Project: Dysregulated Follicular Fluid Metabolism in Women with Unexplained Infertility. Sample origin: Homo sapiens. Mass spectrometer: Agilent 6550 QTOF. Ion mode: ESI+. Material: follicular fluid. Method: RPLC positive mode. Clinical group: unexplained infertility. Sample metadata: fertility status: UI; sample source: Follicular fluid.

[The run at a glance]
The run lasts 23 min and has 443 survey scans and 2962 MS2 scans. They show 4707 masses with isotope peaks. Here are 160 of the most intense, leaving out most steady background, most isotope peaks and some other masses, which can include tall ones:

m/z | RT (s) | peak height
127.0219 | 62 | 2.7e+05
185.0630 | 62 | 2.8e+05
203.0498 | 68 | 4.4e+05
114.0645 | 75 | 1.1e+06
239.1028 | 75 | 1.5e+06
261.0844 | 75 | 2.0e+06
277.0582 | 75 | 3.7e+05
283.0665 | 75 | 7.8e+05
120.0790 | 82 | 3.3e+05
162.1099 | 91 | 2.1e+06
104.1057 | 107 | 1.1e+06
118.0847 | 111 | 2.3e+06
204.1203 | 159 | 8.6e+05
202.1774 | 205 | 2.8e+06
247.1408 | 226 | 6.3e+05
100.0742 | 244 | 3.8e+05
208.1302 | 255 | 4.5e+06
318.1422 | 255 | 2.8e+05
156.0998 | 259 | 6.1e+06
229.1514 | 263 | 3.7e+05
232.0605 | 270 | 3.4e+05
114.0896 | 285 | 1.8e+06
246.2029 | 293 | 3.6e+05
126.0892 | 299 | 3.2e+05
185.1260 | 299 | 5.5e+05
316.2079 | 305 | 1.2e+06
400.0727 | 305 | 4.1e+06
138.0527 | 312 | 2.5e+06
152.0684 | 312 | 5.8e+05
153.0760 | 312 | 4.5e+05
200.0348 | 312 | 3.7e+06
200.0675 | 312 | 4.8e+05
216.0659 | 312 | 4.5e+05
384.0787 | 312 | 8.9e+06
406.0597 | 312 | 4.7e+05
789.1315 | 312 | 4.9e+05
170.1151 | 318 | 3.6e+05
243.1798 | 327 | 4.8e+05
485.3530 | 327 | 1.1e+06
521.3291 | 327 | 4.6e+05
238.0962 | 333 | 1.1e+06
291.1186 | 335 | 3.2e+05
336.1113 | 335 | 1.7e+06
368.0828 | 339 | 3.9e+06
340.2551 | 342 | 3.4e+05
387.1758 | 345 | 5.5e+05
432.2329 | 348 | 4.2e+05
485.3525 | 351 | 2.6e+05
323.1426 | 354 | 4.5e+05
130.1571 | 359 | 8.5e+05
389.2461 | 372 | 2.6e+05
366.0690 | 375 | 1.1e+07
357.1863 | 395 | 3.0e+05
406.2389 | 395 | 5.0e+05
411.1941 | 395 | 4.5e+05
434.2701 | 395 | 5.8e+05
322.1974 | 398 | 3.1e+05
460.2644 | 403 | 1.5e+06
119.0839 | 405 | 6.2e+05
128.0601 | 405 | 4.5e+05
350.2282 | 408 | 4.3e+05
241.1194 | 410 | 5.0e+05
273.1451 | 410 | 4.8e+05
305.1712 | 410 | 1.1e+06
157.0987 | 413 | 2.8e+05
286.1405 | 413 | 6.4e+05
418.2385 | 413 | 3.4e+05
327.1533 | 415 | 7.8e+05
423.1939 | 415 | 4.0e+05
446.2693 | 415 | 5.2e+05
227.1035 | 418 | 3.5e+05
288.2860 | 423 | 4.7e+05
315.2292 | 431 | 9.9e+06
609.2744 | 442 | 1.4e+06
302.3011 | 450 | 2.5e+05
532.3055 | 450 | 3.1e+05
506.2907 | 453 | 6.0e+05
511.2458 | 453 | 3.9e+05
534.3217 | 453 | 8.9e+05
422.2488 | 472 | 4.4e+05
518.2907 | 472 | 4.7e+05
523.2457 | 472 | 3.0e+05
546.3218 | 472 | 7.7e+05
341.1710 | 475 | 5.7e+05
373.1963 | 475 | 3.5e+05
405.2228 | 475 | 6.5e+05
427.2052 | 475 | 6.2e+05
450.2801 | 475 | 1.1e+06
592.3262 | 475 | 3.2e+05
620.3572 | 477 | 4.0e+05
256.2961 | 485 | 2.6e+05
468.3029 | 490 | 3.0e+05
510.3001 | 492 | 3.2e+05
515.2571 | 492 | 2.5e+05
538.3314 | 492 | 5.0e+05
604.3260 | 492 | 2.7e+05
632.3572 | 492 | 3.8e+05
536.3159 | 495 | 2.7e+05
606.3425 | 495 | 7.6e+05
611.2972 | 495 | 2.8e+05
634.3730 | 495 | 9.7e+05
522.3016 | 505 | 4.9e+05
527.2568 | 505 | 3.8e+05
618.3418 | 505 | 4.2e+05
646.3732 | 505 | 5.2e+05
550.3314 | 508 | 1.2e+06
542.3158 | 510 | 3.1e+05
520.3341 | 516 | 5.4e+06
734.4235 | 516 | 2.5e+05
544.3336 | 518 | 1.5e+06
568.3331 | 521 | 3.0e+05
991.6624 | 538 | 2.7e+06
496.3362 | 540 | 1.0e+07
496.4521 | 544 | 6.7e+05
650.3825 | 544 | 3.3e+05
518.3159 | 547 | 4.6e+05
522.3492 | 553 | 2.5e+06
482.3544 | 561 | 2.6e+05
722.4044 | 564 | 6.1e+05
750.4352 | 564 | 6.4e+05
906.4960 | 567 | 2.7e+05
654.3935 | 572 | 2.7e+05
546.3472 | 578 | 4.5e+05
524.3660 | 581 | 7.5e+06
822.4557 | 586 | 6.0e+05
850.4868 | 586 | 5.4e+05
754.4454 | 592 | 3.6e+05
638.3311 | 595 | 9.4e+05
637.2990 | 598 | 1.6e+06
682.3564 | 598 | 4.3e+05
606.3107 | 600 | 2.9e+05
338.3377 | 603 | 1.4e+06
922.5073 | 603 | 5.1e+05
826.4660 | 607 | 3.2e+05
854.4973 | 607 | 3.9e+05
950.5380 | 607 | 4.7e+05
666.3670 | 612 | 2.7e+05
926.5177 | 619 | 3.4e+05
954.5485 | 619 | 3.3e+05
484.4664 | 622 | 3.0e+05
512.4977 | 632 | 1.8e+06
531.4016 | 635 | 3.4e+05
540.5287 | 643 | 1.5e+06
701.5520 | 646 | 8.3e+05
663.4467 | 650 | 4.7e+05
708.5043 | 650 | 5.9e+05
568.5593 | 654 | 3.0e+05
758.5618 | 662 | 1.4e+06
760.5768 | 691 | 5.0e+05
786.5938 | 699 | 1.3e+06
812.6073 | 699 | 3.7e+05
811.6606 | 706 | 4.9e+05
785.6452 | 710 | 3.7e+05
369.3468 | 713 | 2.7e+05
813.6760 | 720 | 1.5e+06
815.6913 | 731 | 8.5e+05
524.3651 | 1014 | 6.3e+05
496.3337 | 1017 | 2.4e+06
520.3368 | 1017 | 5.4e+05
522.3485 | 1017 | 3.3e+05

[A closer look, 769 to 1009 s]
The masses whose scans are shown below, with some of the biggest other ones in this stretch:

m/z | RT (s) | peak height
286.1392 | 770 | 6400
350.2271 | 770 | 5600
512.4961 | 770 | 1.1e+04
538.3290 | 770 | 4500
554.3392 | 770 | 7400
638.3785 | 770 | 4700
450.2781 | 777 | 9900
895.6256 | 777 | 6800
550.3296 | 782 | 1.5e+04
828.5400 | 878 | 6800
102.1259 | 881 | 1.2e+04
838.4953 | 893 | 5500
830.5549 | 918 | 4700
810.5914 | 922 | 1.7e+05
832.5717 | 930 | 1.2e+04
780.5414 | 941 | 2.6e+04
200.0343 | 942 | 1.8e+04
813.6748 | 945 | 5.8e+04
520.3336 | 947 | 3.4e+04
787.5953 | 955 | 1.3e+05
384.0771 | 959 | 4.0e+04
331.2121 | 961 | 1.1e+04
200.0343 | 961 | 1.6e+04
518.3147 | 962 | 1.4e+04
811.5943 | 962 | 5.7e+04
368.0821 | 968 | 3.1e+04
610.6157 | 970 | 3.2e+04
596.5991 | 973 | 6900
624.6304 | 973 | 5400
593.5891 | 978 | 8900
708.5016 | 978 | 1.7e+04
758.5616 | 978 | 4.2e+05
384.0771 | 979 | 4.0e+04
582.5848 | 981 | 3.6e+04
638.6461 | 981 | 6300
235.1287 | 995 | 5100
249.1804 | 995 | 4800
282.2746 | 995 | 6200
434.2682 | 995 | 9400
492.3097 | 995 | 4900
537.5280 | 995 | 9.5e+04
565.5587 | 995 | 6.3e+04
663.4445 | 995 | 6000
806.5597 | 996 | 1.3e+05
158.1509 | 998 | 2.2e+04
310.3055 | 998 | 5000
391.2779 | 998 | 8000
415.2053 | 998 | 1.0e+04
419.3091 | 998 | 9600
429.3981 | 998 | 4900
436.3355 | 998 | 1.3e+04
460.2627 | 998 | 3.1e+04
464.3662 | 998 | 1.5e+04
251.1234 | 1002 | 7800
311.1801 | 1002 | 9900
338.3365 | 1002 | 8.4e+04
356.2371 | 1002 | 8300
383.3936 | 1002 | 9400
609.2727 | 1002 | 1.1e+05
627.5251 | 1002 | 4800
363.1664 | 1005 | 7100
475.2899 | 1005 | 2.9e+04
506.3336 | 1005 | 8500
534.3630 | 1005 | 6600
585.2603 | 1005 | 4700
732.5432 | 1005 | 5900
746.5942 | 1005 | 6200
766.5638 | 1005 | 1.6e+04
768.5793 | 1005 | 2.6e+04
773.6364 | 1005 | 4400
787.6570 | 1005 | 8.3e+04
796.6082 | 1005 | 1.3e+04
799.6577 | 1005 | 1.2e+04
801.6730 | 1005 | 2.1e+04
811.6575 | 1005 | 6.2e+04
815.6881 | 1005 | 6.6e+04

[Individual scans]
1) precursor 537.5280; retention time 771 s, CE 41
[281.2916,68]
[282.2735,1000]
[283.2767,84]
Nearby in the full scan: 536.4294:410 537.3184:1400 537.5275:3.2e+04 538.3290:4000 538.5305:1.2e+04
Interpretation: The ion is C34H69N2O2+. A better scan would help confirm this. Much of the strong signal is not assigned to this ion.

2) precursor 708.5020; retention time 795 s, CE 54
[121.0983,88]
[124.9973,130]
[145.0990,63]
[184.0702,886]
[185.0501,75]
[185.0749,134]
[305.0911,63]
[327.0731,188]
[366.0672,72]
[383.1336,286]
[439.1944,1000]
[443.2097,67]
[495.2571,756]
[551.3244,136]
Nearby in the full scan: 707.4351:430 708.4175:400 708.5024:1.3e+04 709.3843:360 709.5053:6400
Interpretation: By mass alone: 145.0990 C11H13+.

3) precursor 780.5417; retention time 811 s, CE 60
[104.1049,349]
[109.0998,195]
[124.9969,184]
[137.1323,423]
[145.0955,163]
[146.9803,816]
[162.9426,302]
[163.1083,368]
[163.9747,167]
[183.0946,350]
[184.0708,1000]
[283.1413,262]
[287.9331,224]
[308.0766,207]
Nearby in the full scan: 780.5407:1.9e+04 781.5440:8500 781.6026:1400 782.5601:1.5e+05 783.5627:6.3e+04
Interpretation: Ion formula probably C42H80NNaO8P+. Another ion of the same compound would help confirm this. (p = 0.82).
Peak formulas, by exact mass: 283.1413 C13H25NaO3P+; 163.1083 C9H16NaO+; 146.9803 C2H5NaO4P+; 137.1323 C10H17+; 109.0998 C8H13+

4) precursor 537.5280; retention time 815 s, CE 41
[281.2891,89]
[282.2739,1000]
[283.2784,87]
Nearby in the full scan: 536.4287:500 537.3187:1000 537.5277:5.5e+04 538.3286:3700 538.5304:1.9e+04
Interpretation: The ion is C34H69N2O2+. A better scan would help confirm this. Much of the strong signal is not assigned to this ion.

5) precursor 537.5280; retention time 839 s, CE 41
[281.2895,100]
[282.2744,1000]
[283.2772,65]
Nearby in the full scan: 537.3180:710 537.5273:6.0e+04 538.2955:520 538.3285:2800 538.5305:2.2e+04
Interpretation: The ion is C34H69N2O2+. A better scan would help confirm this. Much of the strong signal is not assigned to this ion.

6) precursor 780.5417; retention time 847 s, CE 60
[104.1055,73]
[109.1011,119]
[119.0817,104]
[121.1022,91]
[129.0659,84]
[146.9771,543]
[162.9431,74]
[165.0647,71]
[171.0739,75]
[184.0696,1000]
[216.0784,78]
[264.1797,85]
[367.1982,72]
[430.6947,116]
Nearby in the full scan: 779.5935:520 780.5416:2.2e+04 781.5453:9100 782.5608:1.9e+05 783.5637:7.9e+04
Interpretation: Ion formula probably C42H80NNaO8P+. Another ion of the same compound would help confirm this. (p = 0.82).
Peak formulas, by exact mass: 264.1797 C12H26NO5+; 216.0784 C16H10N+; 109.1011 C8H13+; 104.1055 C5H14NO+

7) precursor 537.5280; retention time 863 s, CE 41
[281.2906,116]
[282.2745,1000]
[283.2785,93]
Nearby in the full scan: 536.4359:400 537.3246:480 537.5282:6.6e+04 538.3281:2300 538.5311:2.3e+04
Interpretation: The ion is C34H69N2O2+. A better scan would help confirm this. Much of the strong signal is not assigned to this ion.

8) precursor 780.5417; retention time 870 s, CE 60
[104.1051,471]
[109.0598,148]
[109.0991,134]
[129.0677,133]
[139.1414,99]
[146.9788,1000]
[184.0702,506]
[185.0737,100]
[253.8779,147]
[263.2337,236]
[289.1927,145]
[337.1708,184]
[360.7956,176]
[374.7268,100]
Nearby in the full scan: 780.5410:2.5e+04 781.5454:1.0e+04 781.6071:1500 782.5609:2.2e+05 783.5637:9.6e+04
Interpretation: Ion formula probably C42H80NNaO8P+. Another ion of the same compound would help confirm this.

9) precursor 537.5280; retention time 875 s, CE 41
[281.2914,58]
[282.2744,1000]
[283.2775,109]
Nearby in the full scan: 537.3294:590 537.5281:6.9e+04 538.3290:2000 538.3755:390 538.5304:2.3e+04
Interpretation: The ion is C34H69N2O2+. A better scan would help confirm this. Much of the strong signal is not assigned to this ion.

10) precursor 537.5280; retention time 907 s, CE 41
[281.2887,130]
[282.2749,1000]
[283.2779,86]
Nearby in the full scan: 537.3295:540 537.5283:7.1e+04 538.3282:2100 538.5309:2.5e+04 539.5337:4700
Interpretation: The ion is C34H69N2O2+. A better scan would help confirm this. Much of the strong signal is not assigned to this ion.

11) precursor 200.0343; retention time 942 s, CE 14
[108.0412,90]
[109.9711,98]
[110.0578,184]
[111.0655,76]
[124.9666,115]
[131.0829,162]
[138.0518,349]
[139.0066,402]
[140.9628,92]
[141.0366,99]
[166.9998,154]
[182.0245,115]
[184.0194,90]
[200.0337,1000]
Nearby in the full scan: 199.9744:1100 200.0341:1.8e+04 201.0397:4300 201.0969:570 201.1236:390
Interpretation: Neutral losses: H2O to 182.0245.

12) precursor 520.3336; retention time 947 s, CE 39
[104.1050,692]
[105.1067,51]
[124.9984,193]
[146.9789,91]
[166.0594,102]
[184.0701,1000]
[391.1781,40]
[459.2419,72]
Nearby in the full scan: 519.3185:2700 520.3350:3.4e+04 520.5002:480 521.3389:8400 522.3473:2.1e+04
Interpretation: The ion is C26H51NO7P+. A better scan would help confirm this.

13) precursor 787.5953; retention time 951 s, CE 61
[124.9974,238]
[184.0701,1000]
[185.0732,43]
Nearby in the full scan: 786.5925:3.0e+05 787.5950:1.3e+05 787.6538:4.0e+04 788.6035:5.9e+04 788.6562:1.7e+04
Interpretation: The ion is C44H85NO8P+. What was isolated is the M+1 isotope of that ion.

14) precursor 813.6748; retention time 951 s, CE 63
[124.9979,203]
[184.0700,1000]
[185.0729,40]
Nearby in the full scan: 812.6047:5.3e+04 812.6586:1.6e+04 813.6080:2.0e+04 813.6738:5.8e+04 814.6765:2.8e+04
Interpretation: The ion is C47H94N2O6P+. A better scan would help confirm this.

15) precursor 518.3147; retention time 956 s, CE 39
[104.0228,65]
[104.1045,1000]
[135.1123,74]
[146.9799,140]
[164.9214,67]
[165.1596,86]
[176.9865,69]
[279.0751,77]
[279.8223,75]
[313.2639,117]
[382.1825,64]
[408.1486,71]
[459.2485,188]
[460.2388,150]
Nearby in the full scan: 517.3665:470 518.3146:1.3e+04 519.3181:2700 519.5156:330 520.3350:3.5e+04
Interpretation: The ion is C24H50NNaO7P+. A better scan would help confirm this. Much of the strong signal is not assigned to this ion.

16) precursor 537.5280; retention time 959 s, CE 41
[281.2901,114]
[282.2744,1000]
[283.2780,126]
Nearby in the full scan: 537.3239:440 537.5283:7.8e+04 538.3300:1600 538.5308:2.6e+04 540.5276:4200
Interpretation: The ion is C34H69N2O2+. A better scan would help confirm this. Much of the strong signal is not assigned to this ion.

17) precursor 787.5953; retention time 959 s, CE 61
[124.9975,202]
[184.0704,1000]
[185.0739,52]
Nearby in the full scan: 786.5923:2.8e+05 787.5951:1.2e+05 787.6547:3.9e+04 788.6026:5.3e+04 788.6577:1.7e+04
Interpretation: Ion formula probably C44H85NO8P+. (p = 0.87) Class: Glycerophospholipids. What was isolated is the M+1 isotope of that ion.

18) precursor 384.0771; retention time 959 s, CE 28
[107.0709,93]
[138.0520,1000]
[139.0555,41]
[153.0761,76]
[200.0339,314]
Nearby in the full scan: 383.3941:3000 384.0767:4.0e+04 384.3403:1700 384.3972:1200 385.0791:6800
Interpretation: Ion formula probably C14H18N5O4S2+. The call may need more than this one scan. (p = 0.62).
Peak formulas, by exact mass: 200.0339 C6H8N4O2S+•; 153.0761 C6H9N4O+; 138.0520 C5H6N4O+•

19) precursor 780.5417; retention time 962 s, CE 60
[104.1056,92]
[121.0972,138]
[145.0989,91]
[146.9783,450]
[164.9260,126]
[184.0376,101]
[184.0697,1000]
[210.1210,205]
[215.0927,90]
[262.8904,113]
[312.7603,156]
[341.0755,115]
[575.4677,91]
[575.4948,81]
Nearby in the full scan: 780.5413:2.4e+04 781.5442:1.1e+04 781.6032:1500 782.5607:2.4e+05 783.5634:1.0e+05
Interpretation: Ion formula probably C42H80NNaO8P+. Another ion of the same compound would help confirm this. (p = 0.73).
Peak formulas, by exact mass: 575.4948 C35H68NaO4+; 184.0376 C11H6NO2+; 104.1056 C5H14NO+

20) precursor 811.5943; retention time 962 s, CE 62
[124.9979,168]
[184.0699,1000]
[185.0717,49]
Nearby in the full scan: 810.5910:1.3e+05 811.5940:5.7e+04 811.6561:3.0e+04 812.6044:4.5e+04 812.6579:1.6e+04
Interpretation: Ion formula probably C46H85NO8P+. What was isolated is the M+1 isotope of that ion.

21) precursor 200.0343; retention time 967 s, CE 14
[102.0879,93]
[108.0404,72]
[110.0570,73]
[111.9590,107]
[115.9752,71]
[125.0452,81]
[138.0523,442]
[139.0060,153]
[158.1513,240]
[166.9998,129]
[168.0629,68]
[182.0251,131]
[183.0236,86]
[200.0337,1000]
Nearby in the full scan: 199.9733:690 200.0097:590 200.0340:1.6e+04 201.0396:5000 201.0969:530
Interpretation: Not annotated.

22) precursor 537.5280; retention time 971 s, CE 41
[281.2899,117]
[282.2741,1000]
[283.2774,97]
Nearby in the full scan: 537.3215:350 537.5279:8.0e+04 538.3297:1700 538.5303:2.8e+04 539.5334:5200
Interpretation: The ion is C34H69N2O2+. A better scan would help confirm this. Much of the strong signal is not assigned to this ion.

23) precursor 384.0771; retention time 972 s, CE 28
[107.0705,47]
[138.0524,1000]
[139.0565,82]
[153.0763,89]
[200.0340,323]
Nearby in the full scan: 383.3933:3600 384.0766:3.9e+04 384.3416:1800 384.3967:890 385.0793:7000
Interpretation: The ion is C16H16F2N3O4S+. Much of the strong signal is not assigned to this ion.

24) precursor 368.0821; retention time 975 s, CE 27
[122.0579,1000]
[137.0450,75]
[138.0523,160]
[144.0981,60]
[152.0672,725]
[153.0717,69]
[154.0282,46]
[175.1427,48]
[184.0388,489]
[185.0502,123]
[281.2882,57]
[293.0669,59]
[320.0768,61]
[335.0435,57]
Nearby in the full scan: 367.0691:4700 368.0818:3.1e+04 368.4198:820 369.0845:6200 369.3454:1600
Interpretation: No confident match or formula.

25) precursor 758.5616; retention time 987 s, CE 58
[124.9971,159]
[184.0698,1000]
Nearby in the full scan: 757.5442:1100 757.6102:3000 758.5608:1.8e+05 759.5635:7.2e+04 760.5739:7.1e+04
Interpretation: The ion is C42H81NO8P+. A better scan would help confirm this.

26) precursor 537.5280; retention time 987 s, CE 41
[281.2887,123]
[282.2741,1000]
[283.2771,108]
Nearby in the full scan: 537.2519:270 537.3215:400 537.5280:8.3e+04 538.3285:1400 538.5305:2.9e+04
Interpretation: The ion is C34H69N2O2+. A better scan would help confirm this. Much of the strong signal is not assigned to this ion.

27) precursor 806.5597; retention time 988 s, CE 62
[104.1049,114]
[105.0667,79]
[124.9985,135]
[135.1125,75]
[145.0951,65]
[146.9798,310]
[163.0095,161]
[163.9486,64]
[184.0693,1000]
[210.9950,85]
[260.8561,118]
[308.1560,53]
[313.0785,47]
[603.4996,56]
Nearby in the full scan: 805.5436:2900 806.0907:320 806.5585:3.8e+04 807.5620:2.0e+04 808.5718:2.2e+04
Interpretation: Ion formula probably C46H81NO8P+.

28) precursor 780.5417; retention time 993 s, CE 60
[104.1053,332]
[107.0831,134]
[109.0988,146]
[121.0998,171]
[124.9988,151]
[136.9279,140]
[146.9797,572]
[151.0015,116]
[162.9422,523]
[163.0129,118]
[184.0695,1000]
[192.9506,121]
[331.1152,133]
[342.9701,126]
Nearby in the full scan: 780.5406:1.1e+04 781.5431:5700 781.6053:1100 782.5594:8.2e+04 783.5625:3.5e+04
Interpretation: Ion formula probably C42H80NNaO8P+. Another ion of the same compound would help confirm this. (p = 0.69).
Peak formulas, by exact mass: 192.9506 C4H2O7P+; 162.9422 C3O6P+; 146.9797 C2H5NaO4P+; 121.0998 C9H13+; 104.1053 C5H14NO+

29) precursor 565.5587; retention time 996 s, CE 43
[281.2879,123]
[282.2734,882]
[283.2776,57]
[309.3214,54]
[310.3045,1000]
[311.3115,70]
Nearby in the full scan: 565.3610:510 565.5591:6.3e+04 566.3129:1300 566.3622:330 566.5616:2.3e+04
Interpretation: The ion is C36H73N2O2+. A better scan would help confirm this. Much of the strong signal is not assigned to this ion.

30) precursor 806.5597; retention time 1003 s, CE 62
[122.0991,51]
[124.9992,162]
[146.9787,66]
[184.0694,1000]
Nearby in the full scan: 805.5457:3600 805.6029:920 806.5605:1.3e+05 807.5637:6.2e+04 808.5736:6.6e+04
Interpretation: The ion is C46H81NO8P+. A better scan would help confirm this.

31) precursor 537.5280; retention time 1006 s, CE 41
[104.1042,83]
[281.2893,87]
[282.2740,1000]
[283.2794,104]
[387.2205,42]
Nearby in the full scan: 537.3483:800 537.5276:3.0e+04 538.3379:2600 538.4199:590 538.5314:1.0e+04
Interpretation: The ion is C34H69N2O2+. A better scan would help confirm this. Much of the strong signal is not assigned to this ion.

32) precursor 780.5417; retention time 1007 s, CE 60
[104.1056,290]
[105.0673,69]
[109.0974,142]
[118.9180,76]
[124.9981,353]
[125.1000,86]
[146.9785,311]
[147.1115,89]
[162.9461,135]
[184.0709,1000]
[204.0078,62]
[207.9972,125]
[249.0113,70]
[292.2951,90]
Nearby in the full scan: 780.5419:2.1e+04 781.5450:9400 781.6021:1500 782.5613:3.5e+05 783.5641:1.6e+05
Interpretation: Ion formula probably C42H80NNaO8P+. Another ion of the same compound would help confirm this. (p = 0.67).
Peak formulas, by exact mass: 292.2951 C18H39NNa+; 249.0113 C6H11NaO7P+; 207.9972 C3H8NNaO6P+; 104.1056 C5H14NO+

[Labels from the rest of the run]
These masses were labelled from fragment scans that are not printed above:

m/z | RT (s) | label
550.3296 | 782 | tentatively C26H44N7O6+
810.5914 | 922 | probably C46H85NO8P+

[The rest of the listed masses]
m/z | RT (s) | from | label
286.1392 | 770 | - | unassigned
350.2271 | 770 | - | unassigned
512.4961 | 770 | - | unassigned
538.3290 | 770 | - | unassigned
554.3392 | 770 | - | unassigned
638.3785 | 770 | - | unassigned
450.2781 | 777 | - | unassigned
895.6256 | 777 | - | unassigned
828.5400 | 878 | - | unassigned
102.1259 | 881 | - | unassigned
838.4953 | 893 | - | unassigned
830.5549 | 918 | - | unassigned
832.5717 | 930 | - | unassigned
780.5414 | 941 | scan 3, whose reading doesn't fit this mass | unassigned
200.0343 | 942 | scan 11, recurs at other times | unassigned (perhaps background, or a peak's tail)
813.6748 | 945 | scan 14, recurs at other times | probably C47H94N2O6P+ (perhaps background, or a peak's tail)
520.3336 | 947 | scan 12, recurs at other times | probably C26H51NO7P+ (perhaps background, or a peak's tail)
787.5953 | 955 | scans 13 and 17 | perhaps an isotope peak of C44H85NO8P+
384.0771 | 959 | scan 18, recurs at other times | tentatively C14H18N5O4S2+ (perhaps background, or a peak's tail)
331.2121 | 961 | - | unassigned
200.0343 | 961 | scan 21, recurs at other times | unassigned (perhaps background, or a peak's tail)
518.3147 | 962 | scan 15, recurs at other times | probably C24H50NNaO7P+ (the spectrum may be mixed) (perhaps background, or a peak's tail)
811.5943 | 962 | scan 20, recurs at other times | perhaps an isotope peak of C46H85NO8P+ (perhaps background, or a peak's tail)
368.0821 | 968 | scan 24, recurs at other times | unassigned (perhaps background, or a peak's tail)
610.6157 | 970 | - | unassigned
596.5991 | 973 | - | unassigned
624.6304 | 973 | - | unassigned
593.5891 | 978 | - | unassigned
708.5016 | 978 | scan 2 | unassigned
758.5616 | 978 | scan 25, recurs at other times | probably C42H81NO8P+ (perhaps background, or a peak's tail)
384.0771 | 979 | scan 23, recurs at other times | probably C16H16F2N3O4S+ (the spectrum may be mixed) (perhaps background, or a peak's tail)
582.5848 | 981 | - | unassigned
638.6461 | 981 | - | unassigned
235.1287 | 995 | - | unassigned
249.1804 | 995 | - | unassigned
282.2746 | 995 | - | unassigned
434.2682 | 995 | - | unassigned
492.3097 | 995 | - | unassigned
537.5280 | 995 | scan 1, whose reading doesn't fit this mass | unassigned
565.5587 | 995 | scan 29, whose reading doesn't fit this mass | unassigned
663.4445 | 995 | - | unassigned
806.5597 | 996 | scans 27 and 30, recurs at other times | tentatively C46H81NO8P+ (perhaps background, or a peak's tail)
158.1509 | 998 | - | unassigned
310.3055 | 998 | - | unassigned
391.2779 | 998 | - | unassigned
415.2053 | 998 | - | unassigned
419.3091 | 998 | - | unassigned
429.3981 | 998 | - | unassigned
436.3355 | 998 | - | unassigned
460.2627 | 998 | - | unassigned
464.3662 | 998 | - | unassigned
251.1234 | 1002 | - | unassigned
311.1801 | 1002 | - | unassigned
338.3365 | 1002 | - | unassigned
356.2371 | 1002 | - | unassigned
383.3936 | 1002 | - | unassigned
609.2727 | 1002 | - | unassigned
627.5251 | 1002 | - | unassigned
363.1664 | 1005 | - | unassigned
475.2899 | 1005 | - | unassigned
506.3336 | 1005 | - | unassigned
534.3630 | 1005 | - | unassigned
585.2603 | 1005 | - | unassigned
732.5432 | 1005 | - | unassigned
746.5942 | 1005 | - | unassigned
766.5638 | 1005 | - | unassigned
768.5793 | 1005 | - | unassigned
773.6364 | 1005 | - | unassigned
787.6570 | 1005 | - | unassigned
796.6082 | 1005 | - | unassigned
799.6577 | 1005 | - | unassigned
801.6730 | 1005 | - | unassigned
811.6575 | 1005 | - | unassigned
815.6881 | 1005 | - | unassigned